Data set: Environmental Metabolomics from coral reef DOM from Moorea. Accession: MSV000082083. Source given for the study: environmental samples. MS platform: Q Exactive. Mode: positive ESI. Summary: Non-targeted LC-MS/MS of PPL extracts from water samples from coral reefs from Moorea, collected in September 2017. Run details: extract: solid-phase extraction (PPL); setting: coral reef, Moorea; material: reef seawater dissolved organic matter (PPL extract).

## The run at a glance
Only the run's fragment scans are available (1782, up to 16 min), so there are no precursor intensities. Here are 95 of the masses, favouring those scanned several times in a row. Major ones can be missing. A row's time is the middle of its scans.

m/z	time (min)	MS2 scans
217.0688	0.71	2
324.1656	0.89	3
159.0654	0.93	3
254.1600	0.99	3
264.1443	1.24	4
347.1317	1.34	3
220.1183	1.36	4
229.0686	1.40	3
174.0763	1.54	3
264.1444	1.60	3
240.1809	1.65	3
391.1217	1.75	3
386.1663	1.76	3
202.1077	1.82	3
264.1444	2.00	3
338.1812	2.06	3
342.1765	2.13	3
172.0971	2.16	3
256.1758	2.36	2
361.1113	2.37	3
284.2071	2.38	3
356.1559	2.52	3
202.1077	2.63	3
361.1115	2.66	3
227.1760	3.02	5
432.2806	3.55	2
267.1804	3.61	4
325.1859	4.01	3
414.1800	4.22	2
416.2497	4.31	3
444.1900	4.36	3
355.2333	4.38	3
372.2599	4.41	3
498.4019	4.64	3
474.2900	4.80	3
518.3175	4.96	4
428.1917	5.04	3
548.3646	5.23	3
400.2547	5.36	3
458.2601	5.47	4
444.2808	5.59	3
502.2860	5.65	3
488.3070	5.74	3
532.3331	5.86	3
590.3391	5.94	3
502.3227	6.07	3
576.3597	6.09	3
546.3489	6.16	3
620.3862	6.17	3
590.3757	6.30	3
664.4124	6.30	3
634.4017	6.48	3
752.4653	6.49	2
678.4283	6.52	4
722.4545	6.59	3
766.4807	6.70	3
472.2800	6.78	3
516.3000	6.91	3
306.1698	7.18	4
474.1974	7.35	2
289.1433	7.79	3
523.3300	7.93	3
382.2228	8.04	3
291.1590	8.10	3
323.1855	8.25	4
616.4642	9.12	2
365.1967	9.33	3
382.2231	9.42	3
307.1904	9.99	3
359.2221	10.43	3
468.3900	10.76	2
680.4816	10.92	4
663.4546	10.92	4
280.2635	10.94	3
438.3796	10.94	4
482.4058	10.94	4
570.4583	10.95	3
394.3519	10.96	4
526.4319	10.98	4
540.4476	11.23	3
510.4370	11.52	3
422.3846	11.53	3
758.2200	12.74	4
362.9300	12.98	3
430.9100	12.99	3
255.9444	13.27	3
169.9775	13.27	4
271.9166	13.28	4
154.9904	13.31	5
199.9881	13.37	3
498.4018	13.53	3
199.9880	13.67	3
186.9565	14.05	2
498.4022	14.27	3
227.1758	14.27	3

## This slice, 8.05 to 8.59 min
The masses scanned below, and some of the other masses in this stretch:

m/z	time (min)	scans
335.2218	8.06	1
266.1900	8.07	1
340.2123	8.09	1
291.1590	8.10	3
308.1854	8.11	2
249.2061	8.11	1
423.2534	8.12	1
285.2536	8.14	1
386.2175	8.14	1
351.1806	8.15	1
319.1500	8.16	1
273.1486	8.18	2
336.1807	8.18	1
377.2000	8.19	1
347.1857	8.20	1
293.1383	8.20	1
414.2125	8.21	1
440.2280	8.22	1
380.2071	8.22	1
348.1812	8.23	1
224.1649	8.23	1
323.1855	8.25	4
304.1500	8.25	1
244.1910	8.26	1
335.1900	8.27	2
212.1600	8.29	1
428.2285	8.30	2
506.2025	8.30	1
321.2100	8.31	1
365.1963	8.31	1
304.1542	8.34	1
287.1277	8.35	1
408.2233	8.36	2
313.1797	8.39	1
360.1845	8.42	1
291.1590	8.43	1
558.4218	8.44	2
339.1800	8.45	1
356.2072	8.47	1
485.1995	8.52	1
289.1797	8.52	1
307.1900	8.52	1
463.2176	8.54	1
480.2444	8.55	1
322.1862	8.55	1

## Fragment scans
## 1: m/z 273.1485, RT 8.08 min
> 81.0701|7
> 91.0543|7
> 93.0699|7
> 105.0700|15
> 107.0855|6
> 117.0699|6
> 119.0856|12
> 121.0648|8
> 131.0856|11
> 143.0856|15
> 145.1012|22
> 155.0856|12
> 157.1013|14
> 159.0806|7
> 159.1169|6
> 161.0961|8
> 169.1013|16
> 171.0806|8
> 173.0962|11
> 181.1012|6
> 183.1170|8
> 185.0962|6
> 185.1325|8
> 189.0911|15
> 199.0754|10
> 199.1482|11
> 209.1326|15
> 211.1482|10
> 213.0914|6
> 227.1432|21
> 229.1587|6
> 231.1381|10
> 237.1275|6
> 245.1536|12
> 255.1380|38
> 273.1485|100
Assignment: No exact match. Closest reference: parthenolide, C=C1C(=O)OC2C1CCC(C)=CCCC1(C)OC21 ([M+H-H2O]+ 231.1380), shifted by +42.0106 (+C2H2O). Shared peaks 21, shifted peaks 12. That gives C17H21O3+. The scaffold is a hypothesis.
Fragment ions: 81.0701: C6H9+; 91.0543: C7H7+; 93.0699: C7H9+; 105.0700: C8H9+; 107.0855: C8H11+; 117.0699: C9H9+; 119.0856: C9H11+; 121.0648: C8H9O+; 131.0856: C10H11+; 143.0856: C11H11+; 145.1012: C11H13+; 155.0856: C12H11+; 157.1013: C12H13+; 159.0806: C11H11O+; 159.1169: C12H15+; 161.0961: C11H13O+; 169.1013: C13H13+; 171.0806: C12H11O+; 173.0962: C12H13O+; 185.0962: C13H13O+; 185.1325: C14H17+; 189.0911: C12H13O2+; 199.0754: C13H11O2+; 213.0914: C14H13O2+; 227.1432: C16H19O+; 229.1587: C16H21O+; 231.1381: C15H19O2+; 237.1275: C17H17O+; 245.1536: C16H21O2+; 255.1380: C17H19O2+; 273.1485: C17H21O3+ (precursor)

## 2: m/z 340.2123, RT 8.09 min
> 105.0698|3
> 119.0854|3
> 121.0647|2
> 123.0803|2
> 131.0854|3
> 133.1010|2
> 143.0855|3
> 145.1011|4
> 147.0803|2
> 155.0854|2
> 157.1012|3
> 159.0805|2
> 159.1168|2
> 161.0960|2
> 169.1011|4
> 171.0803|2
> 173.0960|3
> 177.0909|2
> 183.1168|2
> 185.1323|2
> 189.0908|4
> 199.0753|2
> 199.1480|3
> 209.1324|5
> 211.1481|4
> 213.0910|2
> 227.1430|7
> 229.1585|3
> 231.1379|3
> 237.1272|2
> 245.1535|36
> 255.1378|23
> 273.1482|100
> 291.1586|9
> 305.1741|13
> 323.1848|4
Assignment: Ion formula C18H30NO5+; adduct and structure open. Confidence 1.00.
Fragment ions: 145.1011: C11H13+; 209.1324: C16H17+; 227.1430: C16H19O+; 245.1535: C16H21O2+; 255.1378: C17H19O2+; 273.1482: C17H21O3+; 291.1586: C17H23O4+; 305.1741: C18H25O4+

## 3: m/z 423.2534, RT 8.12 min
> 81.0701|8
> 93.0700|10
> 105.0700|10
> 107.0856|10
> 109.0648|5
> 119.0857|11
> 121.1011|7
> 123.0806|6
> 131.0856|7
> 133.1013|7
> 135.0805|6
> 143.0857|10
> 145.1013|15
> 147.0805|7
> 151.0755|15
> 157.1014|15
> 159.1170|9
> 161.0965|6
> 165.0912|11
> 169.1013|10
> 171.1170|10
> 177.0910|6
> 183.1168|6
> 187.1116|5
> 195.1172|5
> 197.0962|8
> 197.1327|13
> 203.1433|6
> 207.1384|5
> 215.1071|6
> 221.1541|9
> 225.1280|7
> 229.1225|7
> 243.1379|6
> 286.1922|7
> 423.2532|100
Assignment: Ion formula C27H35O4+; adduct and structure open. Confidence 0.97.
Fragment ions: 81.0701: C6H9+; 93.0700: C7H9+; 105.0700: C8H9+; 107.0856: C8H11+; 109.0648: C7H9O+; 119.0857: C9H11+; 121.1011: C9H13+; 123.0806: C8H11O+; 131.0856: C10H11+; 133.1013: C10H13+; 135.0805: C9H11O+; 143.0857: C11H11+; 145.1013: C11H13+; 147.0805: C10H11O+; 151.0755: C9H11O2+; 157.1014: C12H13+; 159.1170: C12H15+; 161.0965: C11H13O+; 165.0912: C10H13O2+; 169.1013: C13H13+; 171.1170: C13H15+; 177.0910: C11H13O2+; 183.1168: C14H15+; 187.1116: C13H15O+; 195.1172: C15H15+; 197.0962: C14H13O+; 197.1327: C15H17+; 203.1433: C14H19O+; 207.1384: C13H19O2+; 215.1071: C14H15O2+; 221.1541: C14H21O2+; 225.1280: C16H17O+; 229.1225: C15H17O2+; 243.1379: C16H19O2+; 286.1922: C19H26O2+•; 423.2532: C27H35O4+ (precursor)

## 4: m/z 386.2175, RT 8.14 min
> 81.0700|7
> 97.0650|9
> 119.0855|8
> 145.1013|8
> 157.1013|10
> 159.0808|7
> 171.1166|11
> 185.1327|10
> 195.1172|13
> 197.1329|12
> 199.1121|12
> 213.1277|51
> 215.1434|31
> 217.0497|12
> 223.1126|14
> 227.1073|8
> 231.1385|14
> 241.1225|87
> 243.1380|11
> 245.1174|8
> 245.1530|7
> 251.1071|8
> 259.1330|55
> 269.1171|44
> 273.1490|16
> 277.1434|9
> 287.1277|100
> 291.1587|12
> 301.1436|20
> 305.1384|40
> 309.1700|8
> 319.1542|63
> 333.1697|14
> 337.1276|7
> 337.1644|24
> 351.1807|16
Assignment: Ion C19H32NO7+, likely [M+NH4]+ of C19H28O7; structure open. Confidence 0.99.
Fragment ions: 81.0700: C6H9+; 97.0650: C6H9O+; 119.0855: C9H11+; 145.1013: C11H13+; 157.1013: C12H13+; 159.0808: C11H11O+; 171.1166: C13H15+; 185.1327: C14H17+; 195.1172: C15H15+; 197.1329: C15H17+; 199.1121: C14H15O+; 223.1126: C16H15O+; 241.1225: C16H17O2+; 243.1380: C16H19O2+; 245.1530: C16H21O2+; 259.1330: C16H19O3+; 269.1171: C17H17O3+; 273.1490: C17H21O3+; 277.1434: C16H21O4+; 287.1277: C17H19O4+; 291.1587: C17H23O4+; 301.1436: C18H21O4+; 305.1384: C17H21O5+; 309.1700: C17H25O5+; 319.1542: C18H23O5+; 333.1697: C19H25O5+; 337.1644: C18H25O6+; 351.1807: C19H27O6+

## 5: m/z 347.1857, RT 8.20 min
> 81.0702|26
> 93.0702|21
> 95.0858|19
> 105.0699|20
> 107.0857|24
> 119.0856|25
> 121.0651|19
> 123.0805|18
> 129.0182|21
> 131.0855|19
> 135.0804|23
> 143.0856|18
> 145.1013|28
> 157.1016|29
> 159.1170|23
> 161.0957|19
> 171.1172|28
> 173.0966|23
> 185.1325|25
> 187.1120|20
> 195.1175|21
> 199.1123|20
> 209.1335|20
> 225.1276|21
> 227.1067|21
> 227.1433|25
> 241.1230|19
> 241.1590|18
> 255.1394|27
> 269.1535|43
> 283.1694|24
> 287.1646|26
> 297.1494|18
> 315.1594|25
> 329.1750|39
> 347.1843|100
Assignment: Ion formula C20H27O5+; adduct and structure open. Confidence 1.00.
Fragment ions: 81.0702: C6H9+; 93.0702: C7H9+; 95.0858: C7H11+; 105.0699: C8H9+; 107.0857: C8H11+; 119.0856: C9H11+; 121.0651: C8H9O+; 123.0805: C8H11O+; 129.0182: C5H5O4+; 131.0855: C10H11+; 135.0804: C9H11O+; 143.0856: C11H11+; 145.1013: C11H13+; 157.1016: C12H13+; 159.1170: C12H15+; 161.0957: C11H13O+; 171.1172: C13H15+; 173.0966: C12H13O+; 185.1325: C14H17+; 187.1120: C13H15O+; 195.1175: C15H15+; 199.1123: C14H15O+; 209.1335: C16H17+; 225.1276: C16H17O+; 227.1067: C15H15O2+; 227.1433: C16H19O+; 241.1230: C16H17O2+; 241.1590: C17H21O+; 269.1535: C18H21O2+; 283.1694: C19H23O2+; 287.1646: C18H23O3+; 297.1494: C19H21O3+; 315.1594: C19H23O4+; 329.1750: C20H25O4+; 347.1843: C20H27O5+ (precursor)

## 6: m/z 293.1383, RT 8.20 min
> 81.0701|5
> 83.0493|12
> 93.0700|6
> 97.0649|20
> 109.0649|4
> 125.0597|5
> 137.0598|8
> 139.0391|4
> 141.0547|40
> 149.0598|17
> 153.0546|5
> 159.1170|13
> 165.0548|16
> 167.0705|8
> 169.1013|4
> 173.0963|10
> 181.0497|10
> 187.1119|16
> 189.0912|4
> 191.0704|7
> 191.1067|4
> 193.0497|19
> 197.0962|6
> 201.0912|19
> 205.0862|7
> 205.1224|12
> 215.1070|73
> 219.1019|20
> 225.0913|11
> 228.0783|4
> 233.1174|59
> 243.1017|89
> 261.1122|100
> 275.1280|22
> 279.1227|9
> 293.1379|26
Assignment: Ion formula C16H21O5+; adduct and structure open. Confidence 1.00.
Fragment ions: 81.0701: C6H9+; 83.0493: C5H7O+; 93.0700: C7H9+; 97.0649: C6H9O+; 109.0649: C7H9O+; 125.0597: C7H9O2+; 137.0598: C8H9O2+; 139.0391: C7H7O3+; 141.0547: C7H9O3+; 149.0598: C9H9O2+; 153.0546: C8H9O3+; 159.1170: C12H15+; 165.0548: C9H9O3+; 167.0705: C9H11O3+; 173.0963: C12H13O+; 181.0497: C9H9O4+; 187.1119: C13H15O+; 189.0912: C12H13O2+; 191.0704: C11H11O3+; 193.0497: C10H9O4+; 197.0962: C14H13O+; 201.0912: C13H13O2+; 205.0862: C12H13O3+; 205.1224: C13H17O2+; 215.1070: C14H15O2+; 219.1019: C13H15O3+; 225.0913: C15H13O2+; 233.1174: C14H17O3+; 243.1017: C15H15O3+; 261.1122: C15H17O4+; 275.1280: C16H19O4+; 279.1227: C15H19O5+; 293.1379: C16H21O5+ (precursor)

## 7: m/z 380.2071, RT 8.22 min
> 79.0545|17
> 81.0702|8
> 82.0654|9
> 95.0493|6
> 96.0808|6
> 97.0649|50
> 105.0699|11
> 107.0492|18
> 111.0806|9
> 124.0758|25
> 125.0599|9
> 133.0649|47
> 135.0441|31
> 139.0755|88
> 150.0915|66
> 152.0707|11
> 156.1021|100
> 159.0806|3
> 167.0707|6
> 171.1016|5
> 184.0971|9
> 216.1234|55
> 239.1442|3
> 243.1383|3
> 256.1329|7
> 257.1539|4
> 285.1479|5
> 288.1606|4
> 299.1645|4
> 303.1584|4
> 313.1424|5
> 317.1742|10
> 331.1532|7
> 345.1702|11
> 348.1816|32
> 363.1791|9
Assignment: Ion formula C20H30NO6+; adduct and structure open. Confidence 0.99.
Fragment ions: 79.0545: C6H7+; 81.0702: C6H9+; 82.0654: C5H8N+; 95.0493: C6H7O+; 96.0808: C6H10N+; 97.0649: C6H9O+; 105.0699: C8H9+; 107.0492: C7H7O+; 111.0806: C7H11O+; 124.0758: C7H10NO+; 125.0599: C7H9O2+; 133.0649: C9H9O+; 135.0441: C8H7O2+; 139.0755: C8H11O2+; 150.0915: C9H12NO+; 152.0707: C8H10NO2+; 156.1021: C8H14NO2+; 167.0707: C9H11O3+; 171.1016: C9H15O3+; 184.0971: C9H14NO3+; 216.1234: C10H18NO4+; 257.1539: C17H21O2+; 285.1479: C18H21O3+; 288.1606: C17H22NO3+; 299.1645: C19H23O3+; 303.1584: C18H23O4+; 317.1742: C19H25O4+; 331.1532: C19H23O5+; 345.1702: C20H25O5+; 348.1816: C19H26NO5+

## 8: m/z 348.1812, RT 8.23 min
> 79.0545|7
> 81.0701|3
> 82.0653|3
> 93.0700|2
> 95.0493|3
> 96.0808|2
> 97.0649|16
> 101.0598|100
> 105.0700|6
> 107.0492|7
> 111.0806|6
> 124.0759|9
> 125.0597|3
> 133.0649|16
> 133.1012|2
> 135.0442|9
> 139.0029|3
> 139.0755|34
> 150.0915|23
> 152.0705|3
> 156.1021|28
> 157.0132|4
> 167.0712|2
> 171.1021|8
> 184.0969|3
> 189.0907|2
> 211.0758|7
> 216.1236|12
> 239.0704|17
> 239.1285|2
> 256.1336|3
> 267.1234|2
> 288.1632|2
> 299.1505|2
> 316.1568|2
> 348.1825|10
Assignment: Ion formula C19H26NO5+; adduct and structure open. Confidence 0.97.
Fragment ions: 79.0545: C6H7+; 97.0649: C6H9O+; 101.0598: C5H9O2+; 105.0700: C8H9+; 107.0492: C7H7O+; 111.0806: C7H11O+; 124.0759: C7H10NO+; 133.0649: C9H9O+; 135.0442: C8H7O2+; 139.0755: C8H11O2+; 150.0915: C9H12NO+; 156.1021: C8H14NO2+; 157.0132: C6H5O5+; 171.1021: C9H15O3+; 216.1236: C10H18NO4+; 348.1825: C19H26NO5+ (precursor)

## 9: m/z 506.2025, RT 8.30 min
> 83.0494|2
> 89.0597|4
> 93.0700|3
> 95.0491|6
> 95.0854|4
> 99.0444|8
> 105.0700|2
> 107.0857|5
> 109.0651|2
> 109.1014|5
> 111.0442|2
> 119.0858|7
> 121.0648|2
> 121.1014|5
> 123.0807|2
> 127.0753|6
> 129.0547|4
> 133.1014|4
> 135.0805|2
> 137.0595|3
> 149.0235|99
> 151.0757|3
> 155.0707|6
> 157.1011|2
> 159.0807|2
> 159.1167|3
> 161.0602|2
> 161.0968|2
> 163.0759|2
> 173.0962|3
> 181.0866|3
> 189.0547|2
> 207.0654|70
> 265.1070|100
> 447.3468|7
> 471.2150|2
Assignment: Ion C25H32NO10+, likely [M+NH4]+ of C25H28O10; structure open. Confidence 0.92. Class: Carboxylic acids and derivatives.
Fragment ions: 89.0597: C4H9O2+; 95.0491: C6H7O+; 95.0854: C7H11+; 99.0444: C5H7O2+; 107.0857: C8H11+; 109.1014: C8H13+; 119.0858: C9H11+; 121.1014: C9H13+; 127.0753: C7H11O2+; 129.0547: C6H9O3+; 149.0235: C8H5O3+; 155.0707: C8H11O3+; 207.0654: C11H11O4+; 265.1070: C14H17O5+
Chance of each structure for C25H28O10 [M+NH4]+: CC(O)COC(=O)c1ccc(C(=O)OCC(C)OC(=O)c2ccc(C(=O)OCC(C)O)cc2)cc1, p=0.06; CC(O)COC(=O)c1ccccc1C(=O)OCC(C)OC(=O)c1ccccc1C(=O)OCC(C)O (in silico), p=0.04; other, p=0.90

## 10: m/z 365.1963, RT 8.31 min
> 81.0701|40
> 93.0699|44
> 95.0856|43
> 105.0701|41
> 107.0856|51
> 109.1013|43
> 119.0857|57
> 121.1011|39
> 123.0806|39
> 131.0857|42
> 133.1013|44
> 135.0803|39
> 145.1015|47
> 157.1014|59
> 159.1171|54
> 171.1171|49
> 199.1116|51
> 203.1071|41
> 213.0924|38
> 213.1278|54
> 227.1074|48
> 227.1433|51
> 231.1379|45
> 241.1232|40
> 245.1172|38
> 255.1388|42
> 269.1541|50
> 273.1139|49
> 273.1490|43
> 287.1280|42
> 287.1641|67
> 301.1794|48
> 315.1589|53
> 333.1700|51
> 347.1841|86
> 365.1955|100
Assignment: Ion C20H29O6+, likely [M+H]+ of C20H28O6; structure open. Confidence 0.91.
Fragment ions: 81.0701: C6H9+; 93.0699: C7H9+; 95.0856: C7H11+; 105.0701: C8H9+; 107.0856: C8H11+; 109.1013: C8H13+; 119.0857: C9H11+; 121.1011: C9H13+; 123.0806: C8H11O+; 131.0857: C10H11+; 133.1013: C10H13+; 135.0803: C9H11O+; 145.1015: C11H13+; 157.1014: C12H13+; 159.1171: C12H15+; 171.1171: C13H15+; 199.1116: C14H15O+; 203.1071: C13H15O2+; 213.1278: C15H17O+; 227.1433: C16H19O+; 231.1379: C15H19O2+; 245.1172: C15H17O3+; 255.1388: C17H19O2+; 269.1541: C18H21O2+; 273.1490: C17H21O3+; 287.1280: C17H19O4+; 287.1641: C18H23O3+; 301.1794: C19H25O3+; 315.1589: C19H23O4+; 333.1700: C19H25O5+; 365.1955: C20H29O6+ (precursor)

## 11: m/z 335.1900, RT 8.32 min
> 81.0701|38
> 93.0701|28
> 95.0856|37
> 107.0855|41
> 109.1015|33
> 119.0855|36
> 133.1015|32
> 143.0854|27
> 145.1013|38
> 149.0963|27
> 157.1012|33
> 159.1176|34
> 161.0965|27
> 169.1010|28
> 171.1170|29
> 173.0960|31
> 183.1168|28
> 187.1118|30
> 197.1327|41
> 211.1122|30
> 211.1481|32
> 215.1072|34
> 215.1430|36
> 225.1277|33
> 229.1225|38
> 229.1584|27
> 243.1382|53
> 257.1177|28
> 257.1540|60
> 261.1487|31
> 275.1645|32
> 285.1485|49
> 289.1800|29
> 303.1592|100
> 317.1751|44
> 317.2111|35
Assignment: Likely calcium adduct ion: CaC18H31O3+. Confidence 0.56.

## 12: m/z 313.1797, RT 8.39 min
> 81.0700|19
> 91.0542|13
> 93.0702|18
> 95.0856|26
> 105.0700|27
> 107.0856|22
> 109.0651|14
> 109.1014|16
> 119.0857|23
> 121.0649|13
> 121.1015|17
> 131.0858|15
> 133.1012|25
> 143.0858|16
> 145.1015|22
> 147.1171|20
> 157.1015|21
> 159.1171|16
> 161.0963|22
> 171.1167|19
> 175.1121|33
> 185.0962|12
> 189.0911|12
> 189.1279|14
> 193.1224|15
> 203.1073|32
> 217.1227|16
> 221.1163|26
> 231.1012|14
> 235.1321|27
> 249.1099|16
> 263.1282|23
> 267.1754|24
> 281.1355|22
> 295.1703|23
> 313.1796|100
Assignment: Ion formula C20H25O3+; adduct and structure open. Confidence 0.97.
Fragment ions: 81.0700: C6H9+; 91.0542: C7H7+; 93.0702: C7H9+; 95.0856: C7H11+; 105.0700: C8H9+; 107.0856: C8H11+; 109.0651: C7H9O+; 109.1014: C8H13+; 119.0857: C9H11+; 121.0649: C8H9O+; 121.1015: C9H13+; 131.0858: C10H11+; 133.1012: C10H13+; 143.0858: C11H11+; 145.1015: C11H13+; 147.1171: C11H15+; 157.1015: C12H13+; 159.1171: C12H15+; 161.0963: C11H13O+; 171.1167: C13H15+; 175.1121: C12H15O+; 185.0962: C13H13O+; 189.0911: C12H13O2+; 189.1279: C13H17O+; 193.1224: C12H17O2+; 203.1073: C13H15O2+; 217.1227: C14H17O2+; 231.1012: C14H15O3+; 267.1754: C19H23O+; 295.1703: C20H23O2+; 313.1796: C20H25O3+ (precursor)

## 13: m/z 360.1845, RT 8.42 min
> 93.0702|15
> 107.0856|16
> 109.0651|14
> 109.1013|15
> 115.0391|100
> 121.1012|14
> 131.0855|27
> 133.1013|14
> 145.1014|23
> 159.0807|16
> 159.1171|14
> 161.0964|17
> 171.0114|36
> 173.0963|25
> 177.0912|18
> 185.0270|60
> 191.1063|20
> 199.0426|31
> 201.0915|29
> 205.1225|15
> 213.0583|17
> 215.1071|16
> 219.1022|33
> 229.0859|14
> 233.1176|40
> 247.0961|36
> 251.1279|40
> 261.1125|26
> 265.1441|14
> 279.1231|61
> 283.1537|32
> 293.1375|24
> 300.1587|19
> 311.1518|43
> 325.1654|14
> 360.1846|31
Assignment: Ion C17H30NO5S+, likely [M+NH4]+ of C17H26O5S; structure open. A better scan would help confirm this. Confidence 0.89.
Fragment ions: 93.0702: C7H9+; 107.0856: C8H11+; 109.0651: C7H9O+; 109.1013: C8H13+; 115.0391: C5H7O3+; 121.1012: C9H13+; 131.0855: C10H11+; 133.1013: C10H13+; 145.1014: C11H13+; 159.0807: C11H11O+; 159.1171: C12H15+; 161.0964: C11H13O+; 171.0114: C7H7O3S+; 173.0963: C12H13O+; 177.0912: C11H13O2+; 185.0270: C8H9O3S+; 191.1063: C12H15O2+; 199.0426: C9H11O3S+; 205.1225: C13H17O2+; 213.0583: C10H13O3S+; 215.1071: C14H15O2+; 233.1176: C14H17O3+; 251.1279: C14H19O4+; 265.1441: C15H21O4+; 283.1537: C15H23O5+; 360.1846: C17H30NO5S+ (precursor)

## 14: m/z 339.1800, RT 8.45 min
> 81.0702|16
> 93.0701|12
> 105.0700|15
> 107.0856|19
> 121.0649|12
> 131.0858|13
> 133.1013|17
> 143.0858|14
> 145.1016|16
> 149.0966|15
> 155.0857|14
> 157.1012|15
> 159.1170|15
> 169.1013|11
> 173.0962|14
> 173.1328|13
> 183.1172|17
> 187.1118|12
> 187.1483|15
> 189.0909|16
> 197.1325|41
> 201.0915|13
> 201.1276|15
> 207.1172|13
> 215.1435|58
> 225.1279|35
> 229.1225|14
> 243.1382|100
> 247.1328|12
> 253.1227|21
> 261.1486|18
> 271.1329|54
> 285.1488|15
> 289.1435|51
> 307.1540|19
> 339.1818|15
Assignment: Ion formula C18H27O6+; adduct and structure open. Confidence 1.00.
Fragment ions: 81.0702: C6H9+; 93.0701: C7H9+; 105.0700: C8H9+; 107.0856: C8H11+; 121.0649: C8H9O+; 131.0858: C10H11+; 133.1013: C10H13+; 143.0858: C11H11+; 145.1016: C11H13+; 149.0966: C10H13O+; 155.0857: C12H11+; 157.1012: C12H13+; 159.1170: C12H15+; 169.1013: C13H13+; 173.0962: C12H13O+; 173.1328: C13H17+; 183.1172: C14H15+; 187.1118: C13H15O+; 187.1483: C14H19+; 189.0909: C12H13O2+; 197.1325: C15H17+; 201.1276: C14H17O+; 207.1172: C16H15+; 215.1435: C15H19O+; 225.1279: C16H17O+; 229.1225: C15H17O2+; 243.1382: C16H19O2+; 247.1328: C15H19O3+; 253.1227: C17H17O2+; 261.1486: C16H21O3+; 271.1329: C17H19O3+; 285.1488: C18H21O3+; 289.1435: C17H21O4+; 307.1540: C17H23O5+; 339.1818: C18H27O6+ (precursor)

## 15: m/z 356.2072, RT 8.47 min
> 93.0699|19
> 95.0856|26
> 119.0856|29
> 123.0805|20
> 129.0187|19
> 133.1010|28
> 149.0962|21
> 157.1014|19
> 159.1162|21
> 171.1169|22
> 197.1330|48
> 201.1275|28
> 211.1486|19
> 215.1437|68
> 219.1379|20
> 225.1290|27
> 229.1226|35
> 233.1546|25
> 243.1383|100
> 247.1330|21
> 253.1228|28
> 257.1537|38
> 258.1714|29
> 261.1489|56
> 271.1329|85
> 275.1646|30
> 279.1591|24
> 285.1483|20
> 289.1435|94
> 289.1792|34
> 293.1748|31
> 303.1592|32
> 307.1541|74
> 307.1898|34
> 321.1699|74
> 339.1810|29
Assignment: Ion C18H30NO6+, likely [M+NH4]+ of C18H26O6; structure open. Confidence 0.98.
Fragment ions: 93.0699: C7H9+; 95.0856: C7H11+; 119.0856: C9H11+; 123.0805: C8H11O+; 129.0187: C5H5O4+; 133.1010: C10H13+; 149.0962: C10H13O+; 157.1014: C12H13+; 159.1162: C12H15+; 171.1169: C13H15+; 197.1330: C15H17+; 211.1486: C16H19+; 215.1437: C15H19O+; 219.1379: C14H19O2+; 229.1226: C15H17O2+; 233.1546: C15H21O2+; 243.1383: C16H19O2+; 247.1330: C15H19O3+; 253.1228: C17H17O2+; 257.1537: C17H21O2+; 261.1489: C16H21O3+; 271.1329: C17H19O3+; 275.1646: C17H23O3+; 279.1591: C16H23O4+; 285.1483: C18H21O3+; 289.1435: C17H21O4+; 293.1748: C17H25O4+; 303.1592: C18H23O4+; 307.1541: C17H23O5+; 321.1699: C18H25O5+; 339.1810: C18H27O6+

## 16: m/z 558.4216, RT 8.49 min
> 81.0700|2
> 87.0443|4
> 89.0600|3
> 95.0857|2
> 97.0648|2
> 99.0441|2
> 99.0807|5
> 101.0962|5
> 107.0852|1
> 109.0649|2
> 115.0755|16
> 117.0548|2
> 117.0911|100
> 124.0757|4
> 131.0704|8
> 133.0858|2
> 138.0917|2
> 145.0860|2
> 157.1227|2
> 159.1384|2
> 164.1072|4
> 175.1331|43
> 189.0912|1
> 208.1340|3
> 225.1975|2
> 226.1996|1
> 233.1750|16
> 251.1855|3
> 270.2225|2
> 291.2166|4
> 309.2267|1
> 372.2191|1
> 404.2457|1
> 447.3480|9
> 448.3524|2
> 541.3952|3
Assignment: [M+NH4]+ of C27H56O10; best candidate, uncertain: PPG (9), CC(O)COC(C)COC(C)COC(C)COC(C)COC(C)COC(C)COC(C)COC(C)CO. Confidence 0.66. Class: Organooxygen compounds.
Fragment ions: 87.0443: C4H7O2+; 99.0807: C6H11O+; 101.0962: C6H13O+; 115.0755: C6H11O2+; 117.0911: C6H13O2+; 131.0704: C6H11O3+; 175.1331: C9H19O3+; 233.1750: C12H25O4+
Chance of each structure for C27H56O10 [M+NH4]+: PPG (9), CC(O)COC(C)COC(C)COC(C)COC(C)COC(C)COC(C)COC(C)COC(C)CO, p=0.66; other, p=0.34

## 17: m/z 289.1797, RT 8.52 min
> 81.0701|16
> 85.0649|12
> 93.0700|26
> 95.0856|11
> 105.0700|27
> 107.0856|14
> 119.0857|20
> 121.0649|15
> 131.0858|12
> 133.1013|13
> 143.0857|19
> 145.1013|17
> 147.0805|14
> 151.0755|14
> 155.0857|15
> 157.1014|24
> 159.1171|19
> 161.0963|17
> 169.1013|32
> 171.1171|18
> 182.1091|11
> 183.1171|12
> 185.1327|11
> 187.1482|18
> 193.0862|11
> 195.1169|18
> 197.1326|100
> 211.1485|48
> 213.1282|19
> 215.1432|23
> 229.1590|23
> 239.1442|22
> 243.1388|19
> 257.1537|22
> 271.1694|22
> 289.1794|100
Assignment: Ion formula C18H25O3+; adduct and structure open. Confidence 1.00.
Fragment ions: 81.0701: C6H9+; 85.0649: C5H9O+; 93.0700: C7H9+; 95.0856: C7H11+; 105.0700: C8H9+; 107.0856: C8H11+; 119.0857: C9H11+; 121.0649: C8H9O+; 131.0858: C10H11+; 133.1013: C10H13+; 143.0857: C11H11+; 145.1013: C11H13+; 147.0805: C10H11O+; 151.0755: C9H11O2+; 155.0857: C12H11+; 157.1014: C12H13+; 159.1171: C12H15+; 161.0963: C11H13O+; 169.1013: C13H13+; 171.1171: C13H15+; 182.1091: C14H14+•; 183.1171: C14H15+; 185.1327: C14H17+; 187.1482: C14H19+; 193.0862: C11H13O3+; 195.1169: C15H15+; 197.1326: C15H17+; 211.1485: C16H19+; 213.1282: C15H17O+; 215.1432: C15H19O+; 229.1590: C16H21O+; 239.1442: C17H19O+; 243.1388: C16H19O2+; 257.1537: C17H21O2+; 271.1694: C18H23O2+; 289.1794: C18H25O3+ (precursor)

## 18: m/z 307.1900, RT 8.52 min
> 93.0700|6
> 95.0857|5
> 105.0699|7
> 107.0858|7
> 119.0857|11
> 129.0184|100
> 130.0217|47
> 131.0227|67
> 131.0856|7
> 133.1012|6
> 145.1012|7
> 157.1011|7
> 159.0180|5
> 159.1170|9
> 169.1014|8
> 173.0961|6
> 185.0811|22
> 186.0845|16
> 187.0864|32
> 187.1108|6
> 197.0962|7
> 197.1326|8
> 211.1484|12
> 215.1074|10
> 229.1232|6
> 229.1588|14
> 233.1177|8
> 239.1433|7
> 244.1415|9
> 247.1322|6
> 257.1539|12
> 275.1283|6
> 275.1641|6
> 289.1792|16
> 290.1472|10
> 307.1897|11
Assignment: Ion formula C18H27O4+; adduct and structure open. A better scan would help confirm this. Confidence 0.97.
Fragment ions: 93.0700: C7H9+; 95.0857: C7H11+; 105.0699: C8H9+; 107.0858: C8H11+; 119.0857: C9H11+; 129.0184: C5H5O4+; 131.0856: C10H11+; 133.1012: C10H13+; 145.1012: C11H13+; 157.1011: C12H13+; 159.1170: C12H15+; 173.0961: C12H13O+; 185.0811: C9H13O4+; 197.1326: C15H17+; 211.1484: C16H19+; 229.1232: C15H17O2+; 229.1588: C16H21O+; 233.1177: C14H17O3+; 239.1433: C17H19O+; 247.1322: C15H19O3+; 257.1539: C17H21O2+; 275.1641: C17H23O3+; 289.1792: C18H25O3+; 307.1897: C18H27O4+ (precursor)

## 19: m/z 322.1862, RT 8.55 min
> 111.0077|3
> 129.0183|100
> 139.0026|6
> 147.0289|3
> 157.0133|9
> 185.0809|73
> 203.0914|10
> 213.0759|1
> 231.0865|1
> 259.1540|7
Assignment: [M+NH4]+ of C14H24O7; a weak lead is 1,3-Dibutyl citrate, CCCCOC(=O)CC(O)(CC(=O)OCCCC)C(=O)O or something close to it. Confidence 0.51. Class: Carboxylic acids and derivatives.
Fragment ions: 129.0183: C5H5O4+; 157.0133: C6H5O5+; 203.0914: C9H15O5+; 259.1540: C13H23O5+
Chance of each structure for C14H24O7 [M+NH4]+: 1,3-Dibutyl citrate, CCCCOC(=O)CC(O)(CC(=O)OCCCC)C(=O)O, p=0.28; 5-butoxy-3-butoxycarbonyl-3-hydroxy-5-oxopentanoic acid, CCCCOC(=O)CC(O)(CC(=O)O)C(=O)OCCCC, p=0.09; other, p=0.63

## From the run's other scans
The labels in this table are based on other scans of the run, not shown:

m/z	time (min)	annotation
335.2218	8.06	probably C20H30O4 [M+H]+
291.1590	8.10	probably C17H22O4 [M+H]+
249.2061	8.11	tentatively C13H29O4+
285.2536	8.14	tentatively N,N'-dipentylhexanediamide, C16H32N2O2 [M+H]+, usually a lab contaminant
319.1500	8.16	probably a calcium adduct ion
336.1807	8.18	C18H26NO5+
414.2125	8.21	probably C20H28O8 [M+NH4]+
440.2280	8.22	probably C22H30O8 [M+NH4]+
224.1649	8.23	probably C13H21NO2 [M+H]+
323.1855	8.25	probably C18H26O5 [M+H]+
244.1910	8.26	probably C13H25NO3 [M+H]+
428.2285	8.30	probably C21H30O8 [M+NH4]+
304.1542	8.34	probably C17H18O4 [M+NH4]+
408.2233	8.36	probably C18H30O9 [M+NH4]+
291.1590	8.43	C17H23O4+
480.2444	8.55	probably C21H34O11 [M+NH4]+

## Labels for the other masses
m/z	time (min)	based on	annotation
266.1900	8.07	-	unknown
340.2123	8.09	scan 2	C18H30NO5+
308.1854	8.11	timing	probably [M+NH4]+ of the molecule that gives 291.1590 (C17H22O4)
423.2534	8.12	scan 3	C27H35O4+
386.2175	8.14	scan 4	probably C19H28O7 [M+NH4]+
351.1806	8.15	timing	probably [M+H-H2O]+ of the molecule that gives 386.2175 (C19H28O7)
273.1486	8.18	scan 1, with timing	probably [M+H-H2O]+ of the molecule that gives 291.1590 (C17H22O4)
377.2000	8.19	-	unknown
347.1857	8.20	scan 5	C20H27O5+
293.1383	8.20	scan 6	C16H21O5+
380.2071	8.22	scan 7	C20H30NO6+
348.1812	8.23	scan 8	C19H26NO5+
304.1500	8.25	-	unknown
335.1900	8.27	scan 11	probably a calcium adduct ion
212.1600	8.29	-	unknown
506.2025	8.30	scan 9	probably C25H28O10 [M+NH4]+
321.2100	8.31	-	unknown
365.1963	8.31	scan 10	probably C20H28O6 [M+H]+
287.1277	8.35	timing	probably [M+H]+ of the molecule that gives 304.1542 (C17H18O4)
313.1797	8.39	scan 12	C20H25O3+
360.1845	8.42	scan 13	probably C17H26O5S [M+NH4]+
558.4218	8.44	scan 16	tentatively PPG (9), C27H56O10 [M+NH4]+, usually a lab contaminant
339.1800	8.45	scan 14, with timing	probably [M+H]+ of the molecule that gives 356.2072 (C18H26O6)
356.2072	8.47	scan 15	probably C18H26O6 [M+NH4]+
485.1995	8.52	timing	probably [M+Na]+ of the molecule that gives 480.2444 (C21H34O11)
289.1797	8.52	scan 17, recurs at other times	C18H25O3+ (perhaps background, or a peak's tail)
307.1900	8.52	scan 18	probably C18H27O4+
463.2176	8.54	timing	probably [M+H]+ of the molecule that gives 480.2444 (C21H34O11)
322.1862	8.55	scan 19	tentatively 1,3-Dibutyl citrate or an isomer, C14H24O7 [M+NH4]+, usually a lab contaminant

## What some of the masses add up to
- At 8.10 min, 3 masses probably come from one molecule, C17H22O4: 291.1590 [M+H]+, 308.1854 [M+NH4]+ and 273.1486 [M+H-H2O]+.
- At 8.14 min, 2 masses probably come from one molecule, C19H28O7: 386.2175 [M+NH4]+ and 351.1806 [M+H-H2O]+.
- At 8.34 min, 2 masses probably come from one molecule, C17H18O4: 304.1542 [M+NH4]+ and 287.1277 [M+H]+.
- At 8.47 min, 2 masses probably come from one molecule, C18H26O6: 356.2072 [M+NH4]+ and 339.1800 [M+H]+.
- At 8.55 min, 3 masses probably come from one molecule, C21H34O11: 480.2444 [M+NH4]+, 463.2176 [M+H]+ and 485.1995 [M+Na]+.